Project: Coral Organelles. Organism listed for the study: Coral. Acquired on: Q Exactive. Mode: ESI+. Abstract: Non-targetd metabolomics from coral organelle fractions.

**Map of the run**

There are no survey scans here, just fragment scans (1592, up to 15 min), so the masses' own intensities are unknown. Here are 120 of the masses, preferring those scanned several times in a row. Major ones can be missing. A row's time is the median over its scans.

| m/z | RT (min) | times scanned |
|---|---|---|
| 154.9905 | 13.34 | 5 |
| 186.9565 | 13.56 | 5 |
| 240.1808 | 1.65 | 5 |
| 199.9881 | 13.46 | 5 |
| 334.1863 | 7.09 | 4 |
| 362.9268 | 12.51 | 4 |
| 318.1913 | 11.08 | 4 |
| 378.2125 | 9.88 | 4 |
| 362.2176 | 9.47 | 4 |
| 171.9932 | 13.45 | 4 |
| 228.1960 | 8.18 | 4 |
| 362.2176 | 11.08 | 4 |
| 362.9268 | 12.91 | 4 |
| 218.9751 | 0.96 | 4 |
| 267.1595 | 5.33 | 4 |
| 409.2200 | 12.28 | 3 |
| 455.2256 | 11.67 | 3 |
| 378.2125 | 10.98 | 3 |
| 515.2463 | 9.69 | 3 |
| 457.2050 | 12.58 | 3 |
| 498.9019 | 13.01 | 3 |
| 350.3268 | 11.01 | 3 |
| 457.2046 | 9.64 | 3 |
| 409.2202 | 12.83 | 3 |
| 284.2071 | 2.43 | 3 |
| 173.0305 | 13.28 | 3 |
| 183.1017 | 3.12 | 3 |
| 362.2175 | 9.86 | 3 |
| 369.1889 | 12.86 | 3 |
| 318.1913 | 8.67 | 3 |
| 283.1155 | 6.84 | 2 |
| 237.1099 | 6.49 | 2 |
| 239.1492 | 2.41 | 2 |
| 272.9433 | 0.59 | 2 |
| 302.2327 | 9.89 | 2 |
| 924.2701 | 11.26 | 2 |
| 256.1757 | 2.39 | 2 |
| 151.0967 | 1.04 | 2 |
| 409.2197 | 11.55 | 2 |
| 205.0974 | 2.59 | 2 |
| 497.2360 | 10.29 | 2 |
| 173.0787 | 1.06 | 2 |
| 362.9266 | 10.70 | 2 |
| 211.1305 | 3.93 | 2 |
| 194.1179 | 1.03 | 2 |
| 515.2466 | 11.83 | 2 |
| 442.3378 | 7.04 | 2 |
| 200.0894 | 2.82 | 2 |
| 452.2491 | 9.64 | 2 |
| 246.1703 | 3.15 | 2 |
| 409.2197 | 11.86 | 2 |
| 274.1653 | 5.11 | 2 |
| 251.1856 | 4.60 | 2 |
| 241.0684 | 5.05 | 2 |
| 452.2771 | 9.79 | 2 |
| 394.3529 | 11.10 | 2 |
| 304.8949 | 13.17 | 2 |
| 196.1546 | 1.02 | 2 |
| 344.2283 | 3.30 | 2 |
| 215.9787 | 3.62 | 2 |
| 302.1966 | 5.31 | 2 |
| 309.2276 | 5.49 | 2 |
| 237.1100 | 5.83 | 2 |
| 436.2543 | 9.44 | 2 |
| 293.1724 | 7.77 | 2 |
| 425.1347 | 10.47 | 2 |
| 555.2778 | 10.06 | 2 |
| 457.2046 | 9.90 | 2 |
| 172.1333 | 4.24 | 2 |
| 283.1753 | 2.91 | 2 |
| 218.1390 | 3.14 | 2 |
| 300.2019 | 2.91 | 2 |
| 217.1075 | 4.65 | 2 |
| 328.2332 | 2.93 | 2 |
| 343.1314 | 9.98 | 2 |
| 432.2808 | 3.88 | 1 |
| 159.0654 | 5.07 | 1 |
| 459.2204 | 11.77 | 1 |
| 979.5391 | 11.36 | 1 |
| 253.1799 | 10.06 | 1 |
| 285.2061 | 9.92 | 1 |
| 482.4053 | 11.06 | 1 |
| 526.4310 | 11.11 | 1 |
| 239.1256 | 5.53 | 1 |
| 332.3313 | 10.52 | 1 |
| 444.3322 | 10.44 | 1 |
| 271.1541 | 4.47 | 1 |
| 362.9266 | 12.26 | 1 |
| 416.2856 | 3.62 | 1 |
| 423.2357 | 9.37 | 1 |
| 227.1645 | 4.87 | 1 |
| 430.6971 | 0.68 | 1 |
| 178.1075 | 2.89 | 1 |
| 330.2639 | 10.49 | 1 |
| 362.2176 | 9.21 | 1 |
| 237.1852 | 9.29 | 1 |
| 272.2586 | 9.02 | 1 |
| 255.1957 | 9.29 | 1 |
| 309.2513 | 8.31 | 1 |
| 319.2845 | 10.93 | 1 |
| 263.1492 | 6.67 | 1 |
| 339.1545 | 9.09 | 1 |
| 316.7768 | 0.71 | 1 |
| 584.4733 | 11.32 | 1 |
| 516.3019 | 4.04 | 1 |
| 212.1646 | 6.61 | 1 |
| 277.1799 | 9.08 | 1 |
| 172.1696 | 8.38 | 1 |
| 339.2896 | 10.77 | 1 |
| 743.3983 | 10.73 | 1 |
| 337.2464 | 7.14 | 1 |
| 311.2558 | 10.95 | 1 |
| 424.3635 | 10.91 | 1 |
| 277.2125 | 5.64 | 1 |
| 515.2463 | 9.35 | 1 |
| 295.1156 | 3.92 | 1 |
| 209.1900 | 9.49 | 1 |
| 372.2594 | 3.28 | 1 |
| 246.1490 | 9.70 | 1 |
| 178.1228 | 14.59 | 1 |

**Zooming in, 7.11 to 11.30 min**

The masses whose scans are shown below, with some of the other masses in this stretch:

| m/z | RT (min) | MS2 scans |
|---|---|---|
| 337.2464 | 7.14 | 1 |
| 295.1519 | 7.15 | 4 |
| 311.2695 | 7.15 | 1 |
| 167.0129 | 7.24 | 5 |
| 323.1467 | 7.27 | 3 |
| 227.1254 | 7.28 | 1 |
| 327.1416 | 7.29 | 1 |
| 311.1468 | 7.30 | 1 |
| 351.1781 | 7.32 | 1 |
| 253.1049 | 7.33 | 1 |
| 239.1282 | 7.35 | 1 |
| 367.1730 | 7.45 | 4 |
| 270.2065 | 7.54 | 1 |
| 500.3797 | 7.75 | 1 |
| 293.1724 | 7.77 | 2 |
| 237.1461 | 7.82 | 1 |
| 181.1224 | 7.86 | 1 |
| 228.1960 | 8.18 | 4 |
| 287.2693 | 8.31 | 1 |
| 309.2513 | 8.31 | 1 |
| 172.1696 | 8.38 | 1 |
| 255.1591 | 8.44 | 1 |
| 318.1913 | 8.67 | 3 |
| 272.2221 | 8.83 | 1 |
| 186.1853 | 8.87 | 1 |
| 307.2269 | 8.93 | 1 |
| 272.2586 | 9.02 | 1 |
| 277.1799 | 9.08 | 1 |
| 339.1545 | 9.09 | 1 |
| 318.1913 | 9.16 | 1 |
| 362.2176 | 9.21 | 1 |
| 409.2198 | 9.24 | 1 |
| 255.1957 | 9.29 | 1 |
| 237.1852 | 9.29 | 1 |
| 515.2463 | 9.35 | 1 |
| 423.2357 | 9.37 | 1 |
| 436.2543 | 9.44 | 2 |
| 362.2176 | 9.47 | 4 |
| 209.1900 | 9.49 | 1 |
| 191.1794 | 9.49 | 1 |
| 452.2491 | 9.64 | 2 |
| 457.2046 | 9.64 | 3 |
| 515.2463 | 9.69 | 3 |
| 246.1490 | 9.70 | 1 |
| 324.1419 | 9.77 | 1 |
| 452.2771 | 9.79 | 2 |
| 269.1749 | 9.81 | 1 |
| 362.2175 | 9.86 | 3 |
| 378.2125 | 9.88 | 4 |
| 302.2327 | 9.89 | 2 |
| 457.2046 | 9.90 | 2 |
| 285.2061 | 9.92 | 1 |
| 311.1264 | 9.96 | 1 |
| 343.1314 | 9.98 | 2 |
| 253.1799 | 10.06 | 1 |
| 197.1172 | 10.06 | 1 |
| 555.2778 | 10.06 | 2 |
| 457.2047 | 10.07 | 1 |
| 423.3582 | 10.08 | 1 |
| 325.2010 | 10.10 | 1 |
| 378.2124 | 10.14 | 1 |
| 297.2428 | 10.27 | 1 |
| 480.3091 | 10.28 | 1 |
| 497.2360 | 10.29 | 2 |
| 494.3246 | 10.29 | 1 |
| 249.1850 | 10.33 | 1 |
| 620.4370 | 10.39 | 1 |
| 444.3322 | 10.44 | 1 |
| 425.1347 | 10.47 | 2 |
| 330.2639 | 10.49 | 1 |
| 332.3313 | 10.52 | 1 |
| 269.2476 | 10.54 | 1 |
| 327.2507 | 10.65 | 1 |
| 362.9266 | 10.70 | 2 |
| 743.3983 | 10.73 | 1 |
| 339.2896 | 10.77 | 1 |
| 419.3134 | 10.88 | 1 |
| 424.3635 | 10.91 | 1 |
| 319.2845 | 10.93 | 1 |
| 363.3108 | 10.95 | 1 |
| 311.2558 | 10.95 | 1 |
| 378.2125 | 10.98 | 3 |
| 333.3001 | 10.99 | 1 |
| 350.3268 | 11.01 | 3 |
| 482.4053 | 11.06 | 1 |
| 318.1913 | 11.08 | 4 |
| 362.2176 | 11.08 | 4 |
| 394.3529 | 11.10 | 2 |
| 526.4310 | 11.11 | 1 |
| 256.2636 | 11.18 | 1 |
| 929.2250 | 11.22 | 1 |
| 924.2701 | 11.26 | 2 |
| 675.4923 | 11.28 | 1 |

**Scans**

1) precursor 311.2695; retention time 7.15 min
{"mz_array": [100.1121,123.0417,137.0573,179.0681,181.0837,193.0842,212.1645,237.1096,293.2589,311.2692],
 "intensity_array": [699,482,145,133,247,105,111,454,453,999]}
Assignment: Ion formula C18H35N2O2+; adduct and structure open.

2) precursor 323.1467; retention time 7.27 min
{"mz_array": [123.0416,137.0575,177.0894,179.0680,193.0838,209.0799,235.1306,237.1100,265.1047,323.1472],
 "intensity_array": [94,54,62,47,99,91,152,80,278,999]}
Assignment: Likely formula C15H24O6 ([M+Na]+, ion C15H24NaO6+). Estimated probability 0.86.

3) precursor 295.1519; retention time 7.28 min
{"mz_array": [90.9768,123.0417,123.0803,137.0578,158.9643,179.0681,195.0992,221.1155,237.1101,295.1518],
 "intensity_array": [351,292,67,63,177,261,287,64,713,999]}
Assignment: Ion formula probably C14H24NaO5+. Estimated probability 0.58.

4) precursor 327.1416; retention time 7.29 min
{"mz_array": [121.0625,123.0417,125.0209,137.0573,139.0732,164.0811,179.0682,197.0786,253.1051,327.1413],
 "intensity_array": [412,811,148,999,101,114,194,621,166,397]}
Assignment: Likely formula C14H24O7 ([M+Na]+, ion C14H24NaO7+). Estimated probability 0.87.

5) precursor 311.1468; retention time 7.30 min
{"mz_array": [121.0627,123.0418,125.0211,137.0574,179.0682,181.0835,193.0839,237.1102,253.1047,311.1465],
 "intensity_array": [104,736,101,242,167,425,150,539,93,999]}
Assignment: Likely formula C14H24O6 ([M+Na]+, ion C14H24NaO6+). Estimated probability 0.86.

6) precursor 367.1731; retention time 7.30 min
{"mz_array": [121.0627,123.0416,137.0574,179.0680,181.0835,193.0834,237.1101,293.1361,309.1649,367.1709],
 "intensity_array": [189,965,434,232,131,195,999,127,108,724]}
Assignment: Likely formula C17H28O7 ([M+Na]+, ion C17H28NaO7+). Estimated probability 0.83.

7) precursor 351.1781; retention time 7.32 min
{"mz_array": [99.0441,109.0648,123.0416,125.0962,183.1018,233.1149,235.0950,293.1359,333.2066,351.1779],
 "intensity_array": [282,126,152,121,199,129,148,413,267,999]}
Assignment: Likely formula C17H28O6 ([M+Na]+, ion C17H28NaO6+). Estimated probability 0.84.

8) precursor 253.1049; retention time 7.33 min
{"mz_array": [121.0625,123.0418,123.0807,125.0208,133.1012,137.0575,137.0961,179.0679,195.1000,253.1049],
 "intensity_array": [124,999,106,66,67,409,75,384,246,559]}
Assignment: Likely formula C11H18O5 ([M+Na]+, ion C11H18NaO5+). Estimated probability 0.84.

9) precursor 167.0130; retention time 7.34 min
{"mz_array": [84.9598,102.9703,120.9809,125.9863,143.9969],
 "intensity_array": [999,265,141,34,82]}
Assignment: Reads as inorganic or metal-containing ion. Estimated probability 0.80.

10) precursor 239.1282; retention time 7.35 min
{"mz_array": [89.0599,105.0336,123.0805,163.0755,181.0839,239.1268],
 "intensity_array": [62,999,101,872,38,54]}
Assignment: Likely formula C13H18O4 ([M+H]+, ion C13H19O4+). Estimated probability 0.97. Likely class: Benzene and substituted derivatives.

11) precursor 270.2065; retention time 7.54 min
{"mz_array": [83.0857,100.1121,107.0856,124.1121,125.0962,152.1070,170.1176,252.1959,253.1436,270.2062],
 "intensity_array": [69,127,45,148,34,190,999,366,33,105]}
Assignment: Likely formula C15H27NO3 ([M+H]+, ion C15H28NO3+). Estimated probability 0.98.

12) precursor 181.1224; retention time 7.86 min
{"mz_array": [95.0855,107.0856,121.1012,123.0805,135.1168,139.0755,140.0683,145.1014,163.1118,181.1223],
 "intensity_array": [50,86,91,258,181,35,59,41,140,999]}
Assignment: [M+H]+ of C11H16O2. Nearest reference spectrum Dihydroactinidiolide, CC1(C)CCCC2(C)OC(=O)C=C12; the fit is partial, so an isomer is as likely.

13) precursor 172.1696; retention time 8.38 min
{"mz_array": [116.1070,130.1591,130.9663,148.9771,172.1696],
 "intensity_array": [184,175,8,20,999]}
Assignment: Likely formula C10H21NO ([M+H]+, ion C10H22NO+). Estimated probability 0.98.
Candidates for C10H21NO [M+H]+, with the chance of each: 0.17 N,N-Dibutylacetamide, CCCCN(CCCC)C(C)=O; 0.83 other

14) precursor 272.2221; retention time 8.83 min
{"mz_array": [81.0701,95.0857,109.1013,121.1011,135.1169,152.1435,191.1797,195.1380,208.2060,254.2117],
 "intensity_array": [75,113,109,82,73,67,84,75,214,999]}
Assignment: Likely formula C15H29NO3 ([M+H]+, ion C15H30NO3+). Estimated probability 0.98.
Candidates for C15H29NO3 [M+H]+, with the chance of each: 0.16 15-amino-15-oxopentadecanoic acid, NC(=O)CCCCCCCCCCCCCC(=O)O (in silico); 0.84 other

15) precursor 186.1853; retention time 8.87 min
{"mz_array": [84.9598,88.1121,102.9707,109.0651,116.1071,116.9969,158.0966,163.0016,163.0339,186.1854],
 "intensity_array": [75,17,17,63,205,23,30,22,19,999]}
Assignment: Likely formula C11H23NO ([M+H]+, ion C11H24NO+).

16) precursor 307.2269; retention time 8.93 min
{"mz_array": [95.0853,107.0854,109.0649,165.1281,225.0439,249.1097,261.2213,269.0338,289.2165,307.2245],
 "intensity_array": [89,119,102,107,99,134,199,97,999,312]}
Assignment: Ion formula C19H31O3+; adduct and structure open. Estimated probability 1.00.

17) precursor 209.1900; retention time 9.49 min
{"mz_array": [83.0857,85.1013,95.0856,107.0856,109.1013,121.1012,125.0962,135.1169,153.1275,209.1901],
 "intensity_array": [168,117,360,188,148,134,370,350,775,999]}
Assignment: Ion formula C14H25O+; adduct and structure open. Estimated probability 1.00.

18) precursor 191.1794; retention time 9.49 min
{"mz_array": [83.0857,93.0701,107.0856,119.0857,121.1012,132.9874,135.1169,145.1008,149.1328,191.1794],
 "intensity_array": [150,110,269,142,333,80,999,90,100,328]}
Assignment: Ion formula C14H23+; adduct and structure open. Estimated probability 1.00.

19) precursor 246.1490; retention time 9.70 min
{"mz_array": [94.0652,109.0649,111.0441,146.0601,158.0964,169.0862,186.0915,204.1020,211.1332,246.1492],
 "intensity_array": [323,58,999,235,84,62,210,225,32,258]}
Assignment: Ion formula C15H20NO2+; adduct and structure open. Estimated probability 1.00.

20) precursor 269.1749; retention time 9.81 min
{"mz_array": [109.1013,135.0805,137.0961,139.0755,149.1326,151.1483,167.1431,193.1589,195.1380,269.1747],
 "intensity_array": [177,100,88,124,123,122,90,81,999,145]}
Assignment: Likely formula C15H24O4 ([M+H]+, ion C15H25O4+). Estimated probability 0.91.

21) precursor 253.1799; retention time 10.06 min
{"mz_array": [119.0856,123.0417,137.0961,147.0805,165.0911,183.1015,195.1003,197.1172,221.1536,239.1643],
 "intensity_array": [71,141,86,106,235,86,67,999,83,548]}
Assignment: Ion formula C15H25O3+; adduct and structure open. Estimated probability 1.00.

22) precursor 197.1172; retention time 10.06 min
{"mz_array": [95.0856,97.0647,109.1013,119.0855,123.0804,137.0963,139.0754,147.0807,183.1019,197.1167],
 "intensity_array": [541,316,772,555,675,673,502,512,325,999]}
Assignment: Ion formula C11H17O3+; adduct and structure open. Estimated probability 1.00.

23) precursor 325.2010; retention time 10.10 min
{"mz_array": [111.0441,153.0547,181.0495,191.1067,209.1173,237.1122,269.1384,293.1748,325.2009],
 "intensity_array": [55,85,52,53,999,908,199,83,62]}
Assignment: Ion formula probably C18H29O5+. Estimated probability 0.84.

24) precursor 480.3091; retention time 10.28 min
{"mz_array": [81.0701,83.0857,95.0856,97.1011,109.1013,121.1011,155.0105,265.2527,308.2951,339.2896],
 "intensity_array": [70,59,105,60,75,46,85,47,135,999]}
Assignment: lysophosphatidylethanolamine; LPE 18:1; C23H46NO7P; [M+H]+.

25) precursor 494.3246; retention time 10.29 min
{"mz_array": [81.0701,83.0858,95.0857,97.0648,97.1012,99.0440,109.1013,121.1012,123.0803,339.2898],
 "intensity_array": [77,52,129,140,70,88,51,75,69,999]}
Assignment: Ion formula C24H49NO7P+; adduct and structure open. Estimated probability 0.95.

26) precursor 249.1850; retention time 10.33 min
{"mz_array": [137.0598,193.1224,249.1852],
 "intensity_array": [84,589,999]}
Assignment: Likely formula C16H24O2 ([M+H]+, ion C16H25O2+). Estimated probability 0.91.
Candidates for C16H24O2 [M+H]+, with the chance of each: 0.10 3',5'-Bis(tert-butyl)-4'-hydroxyacetophenone, CC(=O)c1cc(C(C)(C)C)c(O)c(C(C)(C)C)c1; 0.90 other

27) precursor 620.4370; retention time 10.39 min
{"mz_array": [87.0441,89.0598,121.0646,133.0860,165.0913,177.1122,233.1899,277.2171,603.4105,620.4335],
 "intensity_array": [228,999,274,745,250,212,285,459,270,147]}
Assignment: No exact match. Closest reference: Nonoxynol-9, CCCCCCCCCc1ccc(OCCOCCOCCOCCOCCOCCOCCOCCOCCO)cc1 ([M+NH4]+ 634.4525), shifted by -14.0157 (-CH2). Likely C32H58O10, observed as [M+NH4]+. Treat the relationship as a lead only.

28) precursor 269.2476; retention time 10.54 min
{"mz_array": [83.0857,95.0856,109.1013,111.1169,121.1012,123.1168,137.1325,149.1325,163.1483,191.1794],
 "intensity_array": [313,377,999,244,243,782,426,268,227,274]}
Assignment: Likely formula C17H32O2 ([M+H]+, ion C17H33O2+). Estimated probability 0.78.

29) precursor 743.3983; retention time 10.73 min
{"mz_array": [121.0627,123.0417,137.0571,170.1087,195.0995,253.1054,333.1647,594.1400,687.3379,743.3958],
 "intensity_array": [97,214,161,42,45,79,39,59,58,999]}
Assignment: Ion formula probably C39H60NaO12+. Estimated probability 0.52.

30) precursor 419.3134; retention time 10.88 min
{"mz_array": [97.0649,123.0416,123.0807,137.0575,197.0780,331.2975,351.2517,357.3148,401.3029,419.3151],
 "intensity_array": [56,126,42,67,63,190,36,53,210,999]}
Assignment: Likely formula C24H44O4 ([M+Na]+, ion C24H44NaO4+). Estimated probability 0.91.

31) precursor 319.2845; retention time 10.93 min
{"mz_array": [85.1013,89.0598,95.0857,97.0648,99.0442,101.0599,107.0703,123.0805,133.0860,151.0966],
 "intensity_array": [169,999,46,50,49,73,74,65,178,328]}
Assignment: Tentative: Triethylene Glycol Monododecyl Ether (C18H38O4, [M+H]+), CCCCCCCCCCCCOCCOCCOCCO, or a close isomer. The spectrum does not place double bonds or branches.

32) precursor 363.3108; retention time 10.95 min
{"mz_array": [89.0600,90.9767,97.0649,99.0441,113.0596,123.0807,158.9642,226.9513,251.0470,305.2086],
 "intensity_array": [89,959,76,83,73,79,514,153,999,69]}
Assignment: Ion formula probably C20H43O5+. Much of the strong signal is not assigned to this ion.

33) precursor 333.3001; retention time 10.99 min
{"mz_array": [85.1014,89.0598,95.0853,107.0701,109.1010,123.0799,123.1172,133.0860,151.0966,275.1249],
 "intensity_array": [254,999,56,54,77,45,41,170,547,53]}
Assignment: Tentatively 2-[2-(2-tridecoxyethoxy)ethoxy]ethanol, CCCCCCCCCCCCCOCCOCCOCCO or a related isomer (C19H40O4, [M+H]+). Estimated probability 0.59. Likely class: Organooxygen compounds.

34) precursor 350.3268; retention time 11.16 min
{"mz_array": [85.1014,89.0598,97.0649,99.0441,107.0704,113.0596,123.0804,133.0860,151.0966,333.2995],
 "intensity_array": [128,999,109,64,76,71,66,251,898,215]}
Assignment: Comes out with scan 33, and together they fit one molecule, C19H40O4, as [M+H]+ there and [M+NH4]+ here. [M+NH4]+ of C19H40O4; probably 2-[2-(2-tridecoxyethoxy)ethoxy]ethanol, CCCCCCCCCCCCCOCCOCCOCCO or a near isomer. Estimated probability 0.70. Likely class: Organooxygen compounds.

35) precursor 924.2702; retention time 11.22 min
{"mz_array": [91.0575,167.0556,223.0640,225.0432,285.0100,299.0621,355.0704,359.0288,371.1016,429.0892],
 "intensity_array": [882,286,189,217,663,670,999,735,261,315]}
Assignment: Reads as siloxane background ion. Estimated probability 0.95.

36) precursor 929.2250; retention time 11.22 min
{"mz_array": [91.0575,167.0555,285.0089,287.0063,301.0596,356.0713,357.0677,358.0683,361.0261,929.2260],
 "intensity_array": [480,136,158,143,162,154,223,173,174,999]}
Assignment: Unknown.

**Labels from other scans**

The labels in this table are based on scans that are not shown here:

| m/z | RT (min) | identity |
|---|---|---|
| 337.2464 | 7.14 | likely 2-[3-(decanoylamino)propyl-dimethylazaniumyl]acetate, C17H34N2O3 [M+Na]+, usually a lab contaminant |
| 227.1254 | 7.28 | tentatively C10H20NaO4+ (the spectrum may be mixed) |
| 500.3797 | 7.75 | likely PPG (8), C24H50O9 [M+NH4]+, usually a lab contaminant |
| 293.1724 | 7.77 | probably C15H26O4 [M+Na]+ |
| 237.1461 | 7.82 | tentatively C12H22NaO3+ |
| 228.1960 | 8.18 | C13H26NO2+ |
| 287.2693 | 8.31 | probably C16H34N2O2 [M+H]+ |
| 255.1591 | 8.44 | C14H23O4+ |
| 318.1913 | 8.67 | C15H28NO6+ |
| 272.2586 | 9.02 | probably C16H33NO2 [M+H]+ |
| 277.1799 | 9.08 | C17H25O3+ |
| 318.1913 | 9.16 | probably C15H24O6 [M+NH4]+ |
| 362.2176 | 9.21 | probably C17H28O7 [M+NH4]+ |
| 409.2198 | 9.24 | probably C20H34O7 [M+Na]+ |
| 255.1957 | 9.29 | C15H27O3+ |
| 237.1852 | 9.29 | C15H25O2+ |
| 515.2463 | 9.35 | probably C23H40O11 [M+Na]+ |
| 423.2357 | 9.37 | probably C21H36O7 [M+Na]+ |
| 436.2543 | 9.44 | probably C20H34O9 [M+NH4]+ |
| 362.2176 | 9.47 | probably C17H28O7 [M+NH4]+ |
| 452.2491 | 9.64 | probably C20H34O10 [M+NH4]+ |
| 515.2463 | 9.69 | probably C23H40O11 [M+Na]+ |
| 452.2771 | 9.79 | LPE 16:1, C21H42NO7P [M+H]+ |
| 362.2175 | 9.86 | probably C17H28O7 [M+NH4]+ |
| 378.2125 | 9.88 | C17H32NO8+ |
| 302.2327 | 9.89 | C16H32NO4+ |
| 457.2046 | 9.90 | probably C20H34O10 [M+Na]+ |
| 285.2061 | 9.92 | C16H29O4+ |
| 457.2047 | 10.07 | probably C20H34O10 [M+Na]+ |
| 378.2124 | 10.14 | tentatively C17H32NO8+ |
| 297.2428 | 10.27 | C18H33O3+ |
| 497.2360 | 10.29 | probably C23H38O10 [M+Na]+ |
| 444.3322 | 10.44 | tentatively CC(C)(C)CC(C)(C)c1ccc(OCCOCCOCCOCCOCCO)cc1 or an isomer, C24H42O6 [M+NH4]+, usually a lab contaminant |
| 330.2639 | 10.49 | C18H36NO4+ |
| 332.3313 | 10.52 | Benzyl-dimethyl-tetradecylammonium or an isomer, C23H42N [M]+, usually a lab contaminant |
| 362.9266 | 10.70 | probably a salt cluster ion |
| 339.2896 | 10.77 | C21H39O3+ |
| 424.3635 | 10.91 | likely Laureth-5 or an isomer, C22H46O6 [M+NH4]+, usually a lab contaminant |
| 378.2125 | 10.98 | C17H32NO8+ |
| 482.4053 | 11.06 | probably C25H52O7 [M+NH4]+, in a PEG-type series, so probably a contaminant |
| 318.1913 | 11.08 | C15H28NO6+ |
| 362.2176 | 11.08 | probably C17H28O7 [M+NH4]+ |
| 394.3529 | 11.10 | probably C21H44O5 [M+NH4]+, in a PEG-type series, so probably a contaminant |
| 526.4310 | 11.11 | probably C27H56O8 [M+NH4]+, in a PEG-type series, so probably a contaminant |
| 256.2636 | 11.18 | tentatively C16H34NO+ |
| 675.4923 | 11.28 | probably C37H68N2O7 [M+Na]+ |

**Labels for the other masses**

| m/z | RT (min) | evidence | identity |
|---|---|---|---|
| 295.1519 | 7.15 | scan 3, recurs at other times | tentatively C14H24NaO5+ (perhaps background, or a peak's tail) |
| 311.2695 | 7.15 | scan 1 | probably C18H35N2O2+ |
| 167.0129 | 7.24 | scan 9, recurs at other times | probably an inorganic or metal-containing ion (perhaps background, or a peak's tail) |
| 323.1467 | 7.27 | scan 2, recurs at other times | probably C15H24O6 [M+Na]+ (perhaps background, or a peak's tail) |
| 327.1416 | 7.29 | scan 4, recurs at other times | probably C14H24O7 [M+Na]+ (perhaps background, or a peak's tail) |
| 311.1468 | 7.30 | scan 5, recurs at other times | probably C14H24O6 [M+Na]+ (perhaps background, or a peak's tail) |
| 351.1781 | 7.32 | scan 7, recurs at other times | probably C17H28O6 [M+Na]+ (perhaps background, or a peak's tail) |
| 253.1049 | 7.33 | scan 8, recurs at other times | probably C11H18O5 [M+Na]+ (perhaps background, or a peak's tail) |
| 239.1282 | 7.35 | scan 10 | probably C13H18O4 [M+H]+ |
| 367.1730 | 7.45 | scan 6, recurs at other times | probably C17H28O7 [M+Na]+ (perhaps background, or a peak's tail) |
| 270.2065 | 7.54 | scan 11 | probably C15H27NO3 [M+H]+ |
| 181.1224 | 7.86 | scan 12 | tentatively Dihydroactinidiolide or an isomer, C11H16O2 [M+H]+ |
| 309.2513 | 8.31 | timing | probably [M+Na]+ of the molecule that gives 287.2693 (C16H34N2O2) |
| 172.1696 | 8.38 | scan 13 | probably C10H21NO [M+H]+ |
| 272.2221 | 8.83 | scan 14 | probably C15H29NO3 [M+H]+ |
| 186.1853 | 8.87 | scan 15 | probably C11H23NO [M+H]+ |
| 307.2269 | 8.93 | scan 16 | C19H31O3+ |
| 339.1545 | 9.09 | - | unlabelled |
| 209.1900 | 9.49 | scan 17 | C14H25O+ |
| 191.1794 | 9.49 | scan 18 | C14H23+ |
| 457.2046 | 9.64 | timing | probably [M+Na]+ of the molecule that gives 452.2491 (C20H34O10) |
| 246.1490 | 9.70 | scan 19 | C15H20NO2+ |
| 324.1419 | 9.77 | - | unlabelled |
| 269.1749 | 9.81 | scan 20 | probably C15H24O4 [M+H]+ |
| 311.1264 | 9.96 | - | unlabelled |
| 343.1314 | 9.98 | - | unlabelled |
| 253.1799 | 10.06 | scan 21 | C15H25O3+ |
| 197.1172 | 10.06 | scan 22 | C11H17O3+ |
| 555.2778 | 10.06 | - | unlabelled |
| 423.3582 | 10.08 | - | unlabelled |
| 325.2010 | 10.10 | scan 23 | tentatively C18H29O5+ |
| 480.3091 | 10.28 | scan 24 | LPE 18:1, C23H46NO7P [M+H]+ |
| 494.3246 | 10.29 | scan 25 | C24H49NO7P+ |
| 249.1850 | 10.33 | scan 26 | probably C16H24O2 [M+H]+ |
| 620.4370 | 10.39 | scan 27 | probably C32H58O10 [M+NH4]+ |
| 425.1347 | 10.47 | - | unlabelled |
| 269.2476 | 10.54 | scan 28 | probably C17H32O2 [M+H]+ |
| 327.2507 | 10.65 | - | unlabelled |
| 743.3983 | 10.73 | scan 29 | tentatively C39H60NaO12+ |
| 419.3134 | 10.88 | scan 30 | probably C24H44O4 [M+Na]+ |
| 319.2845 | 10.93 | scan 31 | tentatively Triethylene Glycol Monododecyl Ether or an isomer, C18H38O4 [M+H]+, usually a lab contaminant |
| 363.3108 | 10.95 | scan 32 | tentatively C20H43O5+ (the spectrum may be mixed) |
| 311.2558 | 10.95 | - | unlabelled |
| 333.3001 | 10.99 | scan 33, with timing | probably [M+H]+ of the molecule that gives 350.3268 (likely 2-[2-(2-tridecoxyethoxy)ethoxy]ethanol or an isomer), usually a lab contaminant |
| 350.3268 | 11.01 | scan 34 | likely 2-[2-(2-tridecoxyethoxy)ethoxy]ethanol or an isomer, C19H40O4 [M+NH4]+, usually a lab contaminant |
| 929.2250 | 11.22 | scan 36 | unlabelled |
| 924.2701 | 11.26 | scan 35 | probably a siloxane background ion |

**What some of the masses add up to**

- At 8.31 min, 2 masses probably come from one molecule, C16H34N2O2: 287.2693 [M+H]+ and 309.2513 [M+Na]+.
- At 9.64 min, 2 masses probably come from one molecule, C20H34O10: 452.2491 [M+NH4]+ and 457.2046 [M+Na]+.
- At 11.01 min, 2 masses probably come from one molecule, likely 2-[2-(2-tridecoxyethoxy)ethoxy]ethanol or an isomer (C19H40O4), usually a lab contaminant: 350.3268 [M+NH4]+ and 333.3001 [M+H]+.